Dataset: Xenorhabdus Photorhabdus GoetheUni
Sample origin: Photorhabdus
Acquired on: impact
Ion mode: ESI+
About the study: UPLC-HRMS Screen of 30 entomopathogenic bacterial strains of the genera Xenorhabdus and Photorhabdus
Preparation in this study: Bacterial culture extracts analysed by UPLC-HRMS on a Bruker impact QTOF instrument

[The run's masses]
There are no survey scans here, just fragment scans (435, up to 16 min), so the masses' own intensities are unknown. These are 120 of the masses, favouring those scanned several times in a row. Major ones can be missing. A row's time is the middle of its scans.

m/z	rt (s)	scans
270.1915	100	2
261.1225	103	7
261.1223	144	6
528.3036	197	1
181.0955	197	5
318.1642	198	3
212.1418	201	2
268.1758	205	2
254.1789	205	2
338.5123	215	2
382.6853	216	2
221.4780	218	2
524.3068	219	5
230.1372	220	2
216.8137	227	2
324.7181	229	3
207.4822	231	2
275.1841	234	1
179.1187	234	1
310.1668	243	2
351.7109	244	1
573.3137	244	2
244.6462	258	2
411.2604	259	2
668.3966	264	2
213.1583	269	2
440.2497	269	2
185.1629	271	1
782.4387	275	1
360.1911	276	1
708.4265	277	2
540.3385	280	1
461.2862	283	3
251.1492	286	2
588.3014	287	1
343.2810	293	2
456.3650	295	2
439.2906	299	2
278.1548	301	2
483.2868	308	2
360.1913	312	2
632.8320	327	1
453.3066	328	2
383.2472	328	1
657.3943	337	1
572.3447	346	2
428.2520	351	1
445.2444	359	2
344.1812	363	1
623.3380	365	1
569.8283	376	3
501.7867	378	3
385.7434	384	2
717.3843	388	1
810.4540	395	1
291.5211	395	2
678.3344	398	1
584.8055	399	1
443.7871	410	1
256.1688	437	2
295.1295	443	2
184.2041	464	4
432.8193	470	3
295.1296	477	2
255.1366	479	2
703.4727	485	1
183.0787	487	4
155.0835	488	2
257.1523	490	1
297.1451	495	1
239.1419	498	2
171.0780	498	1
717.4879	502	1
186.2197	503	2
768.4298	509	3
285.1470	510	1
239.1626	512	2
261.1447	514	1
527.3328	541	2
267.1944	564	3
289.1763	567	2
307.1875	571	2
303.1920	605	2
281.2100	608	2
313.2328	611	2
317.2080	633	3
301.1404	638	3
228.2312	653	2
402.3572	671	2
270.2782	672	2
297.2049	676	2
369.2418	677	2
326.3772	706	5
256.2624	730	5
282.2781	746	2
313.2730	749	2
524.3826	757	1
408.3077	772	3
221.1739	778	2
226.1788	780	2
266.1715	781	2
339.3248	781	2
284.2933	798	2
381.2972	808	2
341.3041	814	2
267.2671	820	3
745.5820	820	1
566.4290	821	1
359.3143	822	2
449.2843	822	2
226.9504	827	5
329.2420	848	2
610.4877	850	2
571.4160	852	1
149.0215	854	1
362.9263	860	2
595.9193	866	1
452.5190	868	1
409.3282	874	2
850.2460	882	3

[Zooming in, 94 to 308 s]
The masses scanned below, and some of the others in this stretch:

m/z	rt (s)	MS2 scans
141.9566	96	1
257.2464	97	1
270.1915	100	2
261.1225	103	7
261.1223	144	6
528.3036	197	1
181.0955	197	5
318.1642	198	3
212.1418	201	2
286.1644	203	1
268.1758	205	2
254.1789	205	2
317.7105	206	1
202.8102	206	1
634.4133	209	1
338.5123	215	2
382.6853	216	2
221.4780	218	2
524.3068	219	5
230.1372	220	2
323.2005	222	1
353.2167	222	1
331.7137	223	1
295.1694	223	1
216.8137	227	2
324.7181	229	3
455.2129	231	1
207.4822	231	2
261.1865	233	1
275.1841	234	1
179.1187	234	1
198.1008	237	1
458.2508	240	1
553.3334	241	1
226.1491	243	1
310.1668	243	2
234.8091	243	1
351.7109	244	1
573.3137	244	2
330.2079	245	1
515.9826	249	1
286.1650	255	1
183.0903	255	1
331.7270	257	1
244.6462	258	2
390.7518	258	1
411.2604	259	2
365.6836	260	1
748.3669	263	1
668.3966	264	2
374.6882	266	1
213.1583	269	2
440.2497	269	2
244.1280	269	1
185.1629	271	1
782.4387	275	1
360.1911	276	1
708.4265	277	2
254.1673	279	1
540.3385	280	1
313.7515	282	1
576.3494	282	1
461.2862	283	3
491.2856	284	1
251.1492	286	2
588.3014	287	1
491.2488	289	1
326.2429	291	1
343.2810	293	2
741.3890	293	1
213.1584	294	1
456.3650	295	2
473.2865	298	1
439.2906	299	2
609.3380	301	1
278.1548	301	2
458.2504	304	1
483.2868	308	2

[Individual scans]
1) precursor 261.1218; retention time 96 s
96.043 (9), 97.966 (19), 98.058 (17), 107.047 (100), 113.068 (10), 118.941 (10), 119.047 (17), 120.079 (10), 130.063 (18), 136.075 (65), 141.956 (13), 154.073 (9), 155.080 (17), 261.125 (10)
[M+H]+ of C14H16N2O3; probably cyclo(tyrosyl-prolyl), O=C1NC(Cc2ccc(O)cc2)C(=O)N2CCCC12 or a near isomer. (p = 0.79).
Peak assignments:
- m/z 96.043 C5H6NO+
- m/z 98.058 C5H8NO+
- m/z 107.047 C7H7O+
- m/z 113.068 C5H9N2O+
- m/z 119.047 C8H7O+
- m/z 120.079 C8H10N+
- m/z 130.063 C9H8N+
- m/z 136.075 C8H10NO+
- m/z 155.080 C7H11N2O2+

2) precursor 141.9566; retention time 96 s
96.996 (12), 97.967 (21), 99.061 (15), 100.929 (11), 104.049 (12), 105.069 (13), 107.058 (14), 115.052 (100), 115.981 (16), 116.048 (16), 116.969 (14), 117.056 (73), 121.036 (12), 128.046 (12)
Precursor loses CO2 to 97.967.

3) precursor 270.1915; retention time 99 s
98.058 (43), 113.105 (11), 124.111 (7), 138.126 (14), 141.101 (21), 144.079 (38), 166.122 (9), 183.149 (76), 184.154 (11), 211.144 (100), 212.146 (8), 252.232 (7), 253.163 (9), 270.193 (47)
[M+H]+ of C12H23N5O2; a weak lead is cyclo(L-Leu-Arg), CC(C)CC1NC(=O)C(CCCNC(=N)N)NC1=O or something close to it. (p = 0.60). Class: Carboxylic acids and derivatives.
Peak assignments:
- m/z 98.058 C5H8NO+
- m/z 113.105 C6H13N2+
- m/z 124.111 C8H14N+
- m/z 138.126 C9H16N+
- m/z 141.101 C7H13N2O+
- m/z 144.079 C10H10N+
- m/z 166.122 C10H16NO+
- m/z 183.149 C10H19N2O+ (loss of C2H5N3O)
- m/z 211.144 C11H19N2O2+ (loss of CH5N3)
- m/z 253.163 C12H21N4O2+ (loss of NH3)
- m/z 270.193 precursor

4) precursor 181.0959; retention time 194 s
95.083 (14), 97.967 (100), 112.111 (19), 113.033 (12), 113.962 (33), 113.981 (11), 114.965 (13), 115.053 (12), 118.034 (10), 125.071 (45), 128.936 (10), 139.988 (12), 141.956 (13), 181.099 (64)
Precursor loses C5H8 to 113.033. Small ions: 112.111 C7H14N+.

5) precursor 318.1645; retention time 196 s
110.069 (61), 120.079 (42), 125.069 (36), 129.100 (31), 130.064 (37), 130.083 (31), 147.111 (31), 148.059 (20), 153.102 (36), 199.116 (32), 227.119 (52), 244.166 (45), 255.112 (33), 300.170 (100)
Tentative composition C13H24N3O6+. (p = 0.60).
Peak assignments:
- m/z 110.069 C5H8N3+
- m/z 120.079 C8H10N+
- m/z 125.069 C6H9N2O+
- m/z 129.100 C6H13N2O+
- m/z 130.064 C9H8N+
- m/z 130.083 C6H12NO2+
- m/z 147.111 C6H15N2O2+
- m/z 148.059 C5H10NO4+
- m/z 153.102 C8H13N2O+

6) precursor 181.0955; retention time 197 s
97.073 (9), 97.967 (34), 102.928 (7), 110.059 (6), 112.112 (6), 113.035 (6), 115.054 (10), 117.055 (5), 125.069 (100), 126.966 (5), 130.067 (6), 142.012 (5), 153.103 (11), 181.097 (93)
Tentative composition C9H13N2O2+. This scan alone may not settle the call. (p = 0.80).
Peak assignments:
- m/z 97.073 C5H9N2+ (loss of C4H4O2)
- m/z 110.059 C6H8NO+ (loss of C3H5NO)
- m/z 113.035 C4H5N2O2+ (loss of C5H8)
- m/z 125.069 C6H9N2O+ (loss of C3H4O)

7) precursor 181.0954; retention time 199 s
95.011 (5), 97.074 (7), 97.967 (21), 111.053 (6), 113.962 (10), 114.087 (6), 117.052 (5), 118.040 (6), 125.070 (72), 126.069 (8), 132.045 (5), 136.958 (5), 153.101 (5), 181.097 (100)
Tentative composition C9H13N2O2+. This scan alone may not settle the call. (p = 0.79).
Peak assignments:
- m/z 95.011 C5H3O2+ (loss of C4H10N2)
- m/z 97.074 C5H9N2+ (loss of C4H4O2)
- m/z 111.053 C5H7N2O+ (loss of C4H6O)
- m/z 125.070 C6H9N2O+ (loss of C3H4O)
- m/z 132.045 C8H6NO+
- m/z 153.101 C8H13N2O+ (loss of CO)
- m/z 181.097 precursor

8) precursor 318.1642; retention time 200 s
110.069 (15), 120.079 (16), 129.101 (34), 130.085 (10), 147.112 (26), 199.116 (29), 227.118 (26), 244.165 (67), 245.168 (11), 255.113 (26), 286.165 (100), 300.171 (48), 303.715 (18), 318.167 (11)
Precursor loses C2H2O3 to 244.165.

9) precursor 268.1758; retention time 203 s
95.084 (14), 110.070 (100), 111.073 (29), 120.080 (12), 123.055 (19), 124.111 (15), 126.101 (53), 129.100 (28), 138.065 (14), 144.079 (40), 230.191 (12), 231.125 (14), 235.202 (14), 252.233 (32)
No confident match or formula.

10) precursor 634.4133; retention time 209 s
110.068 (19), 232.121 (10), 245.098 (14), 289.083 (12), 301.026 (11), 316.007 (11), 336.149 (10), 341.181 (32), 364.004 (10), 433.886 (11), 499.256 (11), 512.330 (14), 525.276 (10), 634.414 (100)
Unassigned.

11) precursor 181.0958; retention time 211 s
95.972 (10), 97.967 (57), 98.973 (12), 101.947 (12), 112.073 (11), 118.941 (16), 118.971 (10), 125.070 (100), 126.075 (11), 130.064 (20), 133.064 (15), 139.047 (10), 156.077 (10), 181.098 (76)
Precursor loses C3H6 to 139.047.

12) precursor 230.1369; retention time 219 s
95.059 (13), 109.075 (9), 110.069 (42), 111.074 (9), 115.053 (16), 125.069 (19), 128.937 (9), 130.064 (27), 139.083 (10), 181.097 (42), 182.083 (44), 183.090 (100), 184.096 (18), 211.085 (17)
No confident match or formula.

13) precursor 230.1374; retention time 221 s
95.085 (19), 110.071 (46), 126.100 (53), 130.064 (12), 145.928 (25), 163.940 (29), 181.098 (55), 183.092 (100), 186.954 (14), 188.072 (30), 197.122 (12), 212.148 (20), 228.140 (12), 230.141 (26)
No annotation.

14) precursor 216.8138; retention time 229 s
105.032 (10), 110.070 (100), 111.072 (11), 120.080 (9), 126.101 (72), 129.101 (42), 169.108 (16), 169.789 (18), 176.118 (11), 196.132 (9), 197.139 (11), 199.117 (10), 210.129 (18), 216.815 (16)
Unknown.

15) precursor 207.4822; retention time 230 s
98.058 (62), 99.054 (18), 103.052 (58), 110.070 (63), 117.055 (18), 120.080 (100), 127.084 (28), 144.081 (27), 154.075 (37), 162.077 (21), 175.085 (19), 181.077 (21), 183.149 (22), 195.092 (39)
Unassigned.

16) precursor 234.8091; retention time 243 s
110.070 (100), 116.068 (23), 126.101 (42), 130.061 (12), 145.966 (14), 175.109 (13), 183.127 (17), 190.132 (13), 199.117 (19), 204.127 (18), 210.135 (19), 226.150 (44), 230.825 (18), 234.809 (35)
No confident match or formula.

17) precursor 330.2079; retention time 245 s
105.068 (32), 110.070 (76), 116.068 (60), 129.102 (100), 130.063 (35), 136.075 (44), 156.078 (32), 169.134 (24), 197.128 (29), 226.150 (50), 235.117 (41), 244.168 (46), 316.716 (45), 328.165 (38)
Small ions: 116.068 C5H10NO2+.

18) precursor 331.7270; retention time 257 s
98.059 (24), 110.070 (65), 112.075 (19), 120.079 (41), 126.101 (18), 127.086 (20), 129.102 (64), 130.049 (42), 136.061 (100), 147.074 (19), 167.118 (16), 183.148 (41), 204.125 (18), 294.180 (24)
No annotation.

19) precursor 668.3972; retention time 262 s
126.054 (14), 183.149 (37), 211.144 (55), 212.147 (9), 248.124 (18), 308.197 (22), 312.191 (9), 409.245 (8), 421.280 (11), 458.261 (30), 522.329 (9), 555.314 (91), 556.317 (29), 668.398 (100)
[M+H]+ of C31H53N7O9; a weak lead is CCC(C)C(N)C(=O)N1CCCC1C(=O)N1CCCC1C(=O)NC(CC(C)C)C(=O)NC(C(=O)NC(CCC(N)=O)C(=O)O)C(C)O or something close to it. (p = 0.52). Class: Polypeptides.
Structure candidates for C31H53N7O9 [M+H]+, most likely first:
- CCC(C)C(N)C(=O)N1CCCC1C(=O)N1CCCC1C(=O)NC(CC(C)C)C(=O)NC(C(=O)NC(CCC(N)=O)C(=O)O)C(C)O, p=0.37
- CCC(C)C(N)C(=O)N1CCCC1C(=O)N1CCCC1C(=O)NC(C(=O)NC(C(=O)NC(CCC(N)=O)C(=O)O)C(C)O)C(C)CC (in silico), p=0.03
- other, p=0.60
Peak assignments:
- m/z 126.054 C6H8NO2+
- m/z 183.149 C10H19N2O+
- m/z 668.398 precursor

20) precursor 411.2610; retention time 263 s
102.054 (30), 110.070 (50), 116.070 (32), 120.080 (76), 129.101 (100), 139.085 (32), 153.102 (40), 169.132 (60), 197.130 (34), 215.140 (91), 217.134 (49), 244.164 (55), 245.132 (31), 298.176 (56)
Ion C20H35N4O5+, likely [M+H]+ of C20H34N4O5; structure open. This scan alone may not settle the call. (p = 0.79).
Peak assignments:
- m/z 102.054 C4H8NO2+
- m/z 110.070 C5H8N3+
- m/z 116.070 C5H10NO2+
- m/z 120.080 C8H10N+
- m/z 129.101 C6H13N2O+
- m/z 139.085 C7H11N2O+
- m/z 153.102 C8H13N2O+
- m/z 169.132 C9H17N2O+
- m/z 197.130 C15H17+
- m/z 215.140 C15H19O+
- m/z 244.164 C11H22N3O3+

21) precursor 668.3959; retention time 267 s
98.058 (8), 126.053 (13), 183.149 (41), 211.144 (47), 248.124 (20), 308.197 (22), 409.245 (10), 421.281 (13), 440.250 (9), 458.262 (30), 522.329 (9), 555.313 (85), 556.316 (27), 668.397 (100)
[M+H]+ of C31H53N7O9; a weak lead is CCC(C)C(N)C(=O)N1CCCC1C(=O)N1CCCC1C(=O)NC(CC(C)C)C(=O)NC(C(=O)NC(CCC(N)=O)C(=O)O)C(C)O or something close to it. (p = 0.52). Class: Polypeptides.
Structure candidates for C31H53N7O9 [M+H]+, most likely first:
- CCC(C)C(N)C(=O)N1CCCC1C(=O)N1CCCC1C(=O)NC(CC(C)C)C(=O)NC(C(=O)NC(CCC(N)=O)C(=O)O)C(C)O, p=0.37
- CCC(C)C(N)C(=O)N1CCCC1C(=O)N1CCCC1C(=O)NC(C(=O)NC(C(=O)NC(CCC(N)=O)C(=O)O)C(C)O)C(C)CC (in silico), p=0.03
- other, p=0.60
Peak assignments:
- m/z 98.058 C5H8NO+
- m/z 126.053 C6H8NO2+
- m/z 183.149 C10H19N2O+
- m/z 409.245 C20H33N4O5+
- m/z 421.281 C22H37N4O4+
- m/z 668.397 precursor

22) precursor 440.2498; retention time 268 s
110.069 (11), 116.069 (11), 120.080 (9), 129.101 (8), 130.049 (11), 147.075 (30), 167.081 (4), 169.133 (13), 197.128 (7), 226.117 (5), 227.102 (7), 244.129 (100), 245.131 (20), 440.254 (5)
Ion C20H34N5O6+, likely [M+H]+ of C20H33N5O6; structure open. (p = 0.92). Class: Polypeptides.
Structure candidates for C20H33N5O6 [M+H]+, most likely first:
- CC(C)C(NC(=O)C1CCCN1)C(=O)N1CCCC1C(=O)NC(CCC(N)=O)C(=O)O (in silico), p=0.21
- other, p=0.79
Peak assignments:
- m/z 110.069 C5H8N3+
- m/z 116.069 C5H10NO2+
- m/z 120.080 C8H10N+
- m/z 129.101 C6H13N2O+
- m/z 130.049 C5H8NO3+
- m/z 147.075 C5H11N2O3+
- m/z 167.081 C8H11N2O2+
- m/z 169.133 C9H17N2O+
- m/z 197.128 C10H17N2O2+
- m/z 226.117 C10H16N3O3+
- m/z 227.102 C10H15N2O4+

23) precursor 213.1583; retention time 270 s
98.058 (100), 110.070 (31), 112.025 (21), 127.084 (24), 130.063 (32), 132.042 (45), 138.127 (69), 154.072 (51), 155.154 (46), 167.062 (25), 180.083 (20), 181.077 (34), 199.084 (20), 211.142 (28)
Tentative composition C11H21N2O2+. This scan alone may not settle the call. Some main peaks are unassigned, so the spectrum may be mixed.

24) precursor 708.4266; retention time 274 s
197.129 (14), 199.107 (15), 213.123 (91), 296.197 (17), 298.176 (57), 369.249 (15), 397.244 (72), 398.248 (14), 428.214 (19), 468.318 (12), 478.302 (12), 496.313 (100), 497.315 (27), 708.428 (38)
[M+H]+ of C34H57N7O9; probably CC(C)C(NC(=O)C(NC(=O)C1CCCN1C(=O)C(N)C(C)O)C(C)C)C(=O)NC(C(=O)N1CCCC1C(=O)N1CCCC1C(=O)O)C(C)C or a near isomer. (p = 0.79). Class: Polypeptides.
Peak assignments:
- m/z 199.107 C9H15N2O3+
- m/z 708.428 precursor

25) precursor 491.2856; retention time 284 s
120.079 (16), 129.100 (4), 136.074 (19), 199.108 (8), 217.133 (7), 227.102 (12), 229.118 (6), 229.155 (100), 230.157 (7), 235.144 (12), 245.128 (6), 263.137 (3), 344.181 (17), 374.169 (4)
Tentative composition C25H39N4O6+. (p = 0.57).
Peak assignments:
- m/z 120.079 C8H10N+
- m/z 129.100 C6H13N2O+
- m/z 136.074 C8H10NO+
- m/z 217.133 C13H17N2O+
- m/z 227.102 C10H15N2O4+

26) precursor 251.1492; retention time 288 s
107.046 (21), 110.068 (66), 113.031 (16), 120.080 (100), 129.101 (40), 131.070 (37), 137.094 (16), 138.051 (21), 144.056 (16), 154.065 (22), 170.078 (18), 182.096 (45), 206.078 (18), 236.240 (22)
Unassigned.

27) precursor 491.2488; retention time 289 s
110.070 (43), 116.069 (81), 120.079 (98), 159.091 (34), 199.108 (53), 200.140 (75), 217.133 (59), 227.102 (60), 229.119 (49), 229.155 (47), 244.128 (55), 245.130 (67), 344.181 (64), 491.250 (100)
Ion C24H35N4O7+, likely [M+H]+ of C24H34N4O7; structure open. This scan alone may not settle the call. (p = 0.74).
Structure candidates for C24H34N4O7 [M+H]+, most likely first:
- CC(C)C(NC(=O)C(CCC(=O)O)NC(=O)C1CCCN1C(=O)C(N)Cc1ccccc1)C(=O)O (in silico), p=0.16
- other, p=0.84
Peak assignments:
- m/z 110.070 C5H8N3+
- m/z 116.069 C5H10NO2+
- m/z 120.079 C8H10N+
- m/z 159.091 C10H11N2+
- m/z 217.133 C13H17N2O+
- m/z 227.102 C10H15N2O4+
- m/z 229.119 C15H17O2+
- m/z 229.155 C16H21O+
- m/z 244.128 C10H18N3O4+
- m/z 245.130 C19H17+
- m/z 491.250 precursor

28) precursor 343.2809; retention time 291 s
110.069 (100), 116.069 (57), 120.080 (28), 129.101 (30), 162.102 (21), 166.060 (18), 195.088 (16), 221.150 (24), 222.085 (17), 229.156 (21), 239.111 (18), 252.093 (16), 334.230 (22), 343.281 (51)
Small ions: 116.069 C5H10NO2+.

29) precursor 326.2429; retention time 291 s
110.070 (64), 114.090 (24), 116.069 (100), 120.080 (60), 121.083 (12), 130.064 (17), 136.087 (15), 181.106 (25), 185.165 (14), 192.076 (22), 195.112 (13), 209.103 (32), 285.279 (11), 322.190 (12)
Candidate ion formulas, none certain: C17H32N3O3+ 0.24. Small ions: 116.069 C5H10NO2+.

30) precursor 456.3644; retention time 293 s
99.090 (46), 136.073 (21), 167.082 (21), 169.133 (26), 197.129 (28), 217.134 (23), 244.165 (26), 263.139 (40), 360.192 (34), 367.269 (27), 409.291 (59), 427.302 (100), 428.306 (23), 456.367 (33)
Small ions: 99.090 C5H11N2+.

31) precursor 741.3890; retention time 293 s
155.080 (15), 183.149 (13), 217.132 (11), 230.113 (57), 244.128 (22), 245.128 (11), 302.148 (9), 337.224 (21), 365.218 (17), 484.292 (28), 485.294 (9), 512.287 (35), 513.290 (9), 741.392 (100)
[M+H]+ of C36H52N8O9; a weak lead is CCC(C)C(NC(=O)C1CCCN1C(=O)CNC(=O)C1CCCN1C(=O)C(N)Cc1ccccc1)C(=O)N1CCCC1C(=O)NC(CC(N)=O)C(=O)O or something close to it. (p = 0.51).
Structure candidates for C36H52N8O9 [M+H]+, most likely first:
- CCC(C)C(NC(=O)C1CCCN1C(=O)CNC(=O)C1CCCN1C(=O)C(N)Cc1ccccc1)C(=O)N1CCCC1C(=O)NC(CC(N)=O)C(=O)O, p=0.15
- other, p=0.85
Peak assignments:
- m/z 155.080 C7H11N2O2+
- m/z 183.149 C10H19N2O+
- m/z 217.132 C13H17N2O+
- m/z 741.392 precursor

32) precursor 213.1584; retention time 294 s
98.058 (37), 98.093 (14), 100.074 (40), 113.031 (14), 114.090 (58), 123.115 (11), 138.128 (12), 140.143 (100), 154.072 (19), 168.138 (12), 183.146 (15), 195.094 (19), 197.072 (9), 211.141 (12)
Tentative composition C11H21N2O2+. (p = 0.68).
Structure candidates for C11H20N2O2 [M+H]+, most likely first:
- Brivaracetam, CCCC1CC(=O)N(C(CC)C(N)=O)C1, p=0.26
- other, p=0.74
Peak assignments:
- m/z 98.058 C5H8NO+
- m/z 100.074 C5H10NO+
- m/z 114.090 C6H12NO+ (loss of C5H9NO)
- m/z 123.115 C9H15+ (loss of C2H6N2O2)
- m/z 138.128 C9H16N+ (loss of C2H5NO2)
- m/z 140.143 C9H18N+ (loss of C2H3NO2)
- m/z 168.138 C10H18NO+ (loss of CH3NO)
- m/z 183.146 C10H19N2O+ (loss of CH2O)

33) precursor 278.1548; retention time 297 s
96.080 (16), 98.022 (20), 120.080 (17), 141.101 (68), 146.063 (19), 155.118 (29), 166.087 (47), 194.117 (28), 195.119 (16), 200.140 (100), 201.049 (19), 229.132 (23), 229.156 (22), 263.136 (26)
Small ions: 155.118 C8H15N2O+.

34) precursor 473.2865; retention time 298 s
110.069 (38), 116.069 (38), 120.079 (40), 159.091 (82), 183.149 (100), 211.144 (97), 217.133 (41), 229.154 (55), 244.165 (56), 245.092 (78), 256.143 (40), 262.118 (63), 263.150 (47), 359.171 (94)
Small ions: 116.069 C5H10NO2+.

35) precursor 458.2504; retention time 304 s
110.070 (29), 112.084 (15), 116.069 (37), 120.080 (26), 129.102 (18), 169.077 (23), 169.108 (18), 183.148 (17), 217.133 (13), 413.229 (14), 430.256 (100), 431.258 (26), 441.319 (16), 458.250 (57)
Tentative composition C22H32N7O4+. This scan alone may not settle the call. (p = 0.70).
Peak assignments:
- m/z 110.070 C5H8N3+
- m/z 116.069 C5H10NO2+
- m/z 120.080 C8H10N+
- m/z 129.102 C6H13N2O+
- m/z 183.148 C10H19N2O+
- m/z 217.133 C13H17N2O+
- m/z 413.229 C21H29N6O3+ (loss of CH3NO)
- m/z 430.256 C21H32N7O3+ (loss of CO)
- m/z 458.250 precursor

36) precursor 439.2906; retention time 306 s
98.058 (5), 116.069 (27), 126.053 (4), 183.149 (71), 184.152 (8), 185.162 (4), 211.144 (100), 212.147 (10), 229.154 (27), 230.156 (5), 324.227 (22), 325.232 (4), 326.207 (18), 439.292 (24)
Ion C22H39N4O5+, likely [M+H]+ of C22H38N4O5; structure open. (p = 0.96). Class: Polypeptides.
Structure candidates for C22H38N4O5 [M+H]+, most likely first:
- CC(C)CC(N)C(=O)N1CCCC1C(=O)NC(CC(C)C)C(=O)N1CCCC1C(=O)O (in silico), p=0.07
- CCC(C)C(N)C(=O)N1CCCC1C(=O)NC(CC(C)C)C(=O)N1CCCC1C(=O)O (in silico), p=0.04
- CCC(C)C(NC(=O)C1CCCN1C(=O)C(N)CC(C)C)C(=O)N1CCCC1C(=O)O (in silico), p=0.03
- other, p=0.86
Peak assignments:
- m/z 98.058 C5H8NO+
- m/z 116.069 C5H10NO2+
- m/z 183.149 C10H19N2O+
- m/z 211.144 C11H19N2O2+
- m/z 324.227 C17H30N3O3+
- m/z 439.292 precursor

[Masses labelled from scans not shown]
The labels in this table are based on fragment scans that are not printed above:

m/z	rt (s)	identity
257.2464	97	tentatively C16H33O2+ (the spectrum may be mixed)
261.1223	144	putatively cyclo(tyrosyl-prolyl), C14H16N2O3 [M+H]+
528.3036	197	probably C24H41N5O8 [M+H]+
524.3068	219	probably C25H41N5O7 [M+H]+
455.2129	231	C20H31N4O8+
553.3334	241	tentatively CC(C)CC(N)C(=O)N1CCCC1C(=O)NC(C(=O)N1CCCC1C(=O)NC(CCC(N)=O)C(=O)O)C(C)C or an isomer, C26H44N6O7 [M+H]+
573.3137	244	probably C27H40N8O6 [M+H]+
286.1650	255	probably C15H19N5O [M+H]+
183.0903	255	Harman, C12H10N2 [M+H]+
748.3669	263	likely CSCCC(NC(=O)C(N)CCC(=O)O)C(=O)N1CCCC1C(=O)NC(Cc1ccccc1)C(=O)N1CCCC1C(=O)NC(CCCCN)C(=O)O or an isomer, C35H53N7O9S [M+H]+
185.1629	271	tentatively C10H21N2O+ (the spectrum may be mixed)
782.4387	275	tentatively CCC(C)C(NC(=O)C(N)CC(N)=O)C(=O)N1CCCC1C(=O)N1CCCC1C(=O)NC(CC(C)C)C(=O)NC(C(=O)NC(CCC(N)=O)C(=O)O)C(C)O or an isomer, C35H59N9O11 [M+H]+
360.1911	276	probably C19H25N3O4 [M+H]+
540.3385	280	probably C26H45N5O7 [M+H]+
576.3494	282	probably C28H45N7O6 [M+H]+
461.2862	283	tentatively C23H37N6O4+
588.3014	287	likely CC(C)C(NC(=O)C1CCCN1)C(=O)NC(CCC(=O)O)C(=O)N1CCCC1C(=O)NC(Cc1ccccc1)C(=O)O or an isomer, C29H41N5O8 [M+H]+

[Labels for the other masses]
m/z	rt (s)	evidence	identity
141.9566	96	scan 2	unknown
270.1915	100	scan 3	tentatively cyclo(L-Leu-Arg) or an isomer, C12H23N5O2 [M+H]+
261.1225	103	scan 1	likely cyclo(tyrosyl-prolyl) or an isomer, C14H16N2O3 [M+H]+
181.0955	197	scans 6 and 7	tentatively C9H13N2O2+
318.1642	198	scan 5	tentatively C13H24N3O6+
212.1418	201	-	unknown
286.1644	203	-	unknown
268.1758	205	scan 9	unknown
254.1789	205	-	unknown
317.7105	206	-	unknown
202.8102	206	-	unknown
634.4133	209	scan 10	unknown
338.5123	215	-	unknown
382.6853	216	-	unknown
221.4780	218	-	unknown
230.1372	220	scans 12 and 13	unknown
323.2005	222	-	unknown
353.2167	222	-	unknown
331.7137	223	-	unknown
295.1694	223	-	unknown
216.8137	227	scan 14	unknown
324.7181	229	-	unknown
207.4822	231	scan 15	unknown
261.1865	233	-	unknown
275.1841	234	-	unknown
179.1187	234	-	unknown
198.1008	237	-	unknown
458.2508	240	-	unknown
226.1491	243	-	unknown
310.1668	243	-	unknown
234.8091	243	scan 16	unknown
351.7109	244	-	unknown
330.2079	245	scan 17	unknown
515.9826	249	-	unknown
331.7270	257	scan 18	unknown
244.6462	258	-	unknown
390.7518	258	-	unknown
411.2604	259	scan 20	probably C20H34N4O5 [M+H]+
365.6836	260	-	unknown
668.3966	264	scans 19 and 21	tentatively CCC(C)C(N)C(=O)N1CCCC1C(=O)N1CCCC1C(=O)NC(CC(C)C)C(=O)NC(C(=O)NC(CCC(N)=O)C(=O)O)C(C)O or an isomer, C31H53N7O9 [M+H]+
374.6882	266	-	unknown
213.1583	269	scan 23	tentatively C11H21N2O2+ (the spectrum may be mixed)
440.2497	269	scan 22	probably C20H33N5O6 [M+H]+
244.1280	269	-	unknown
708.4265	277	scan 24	likely CC(C)C(NC(=O)C(NC(=O)C1CCCN1C(=O)C(N)C(C)O)C(C)C)C(=O)NC(C(=O)N1CCCC1C(=O)N1CCCC1C(=O)O)C(C)C or an isomer, C34H57N7O9 [M+H]+
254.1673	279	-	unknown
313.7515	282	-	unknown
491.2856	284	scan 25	tentatively C25H39N4O6+
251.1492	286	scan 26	unknown
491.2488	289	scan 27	probably C24H34N4O7 [M+H]+
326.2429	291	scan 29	unknown
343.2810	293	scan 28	unknown
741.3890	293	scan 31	tentatively CCC(C)C(NC(=O)C1CCCN1C(=O)CNC(=O)C1CCCN1C(=O)C(N)Cc1ccccc1)C(=O)N1CCCC1C(=O)NC(CC(N)=O)C(=O)O or an isomer, C36H52N8O9 [M+H]+
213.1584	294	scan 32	tentatively C11H21N2O2+
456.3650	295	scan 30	unknown
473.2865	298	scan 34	unknown
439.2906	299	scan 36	probably C22H38N4O5 [M+H]+
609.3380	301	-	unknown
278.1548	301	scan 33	unknown
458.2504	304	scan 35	tentatively C22H32N7O4+
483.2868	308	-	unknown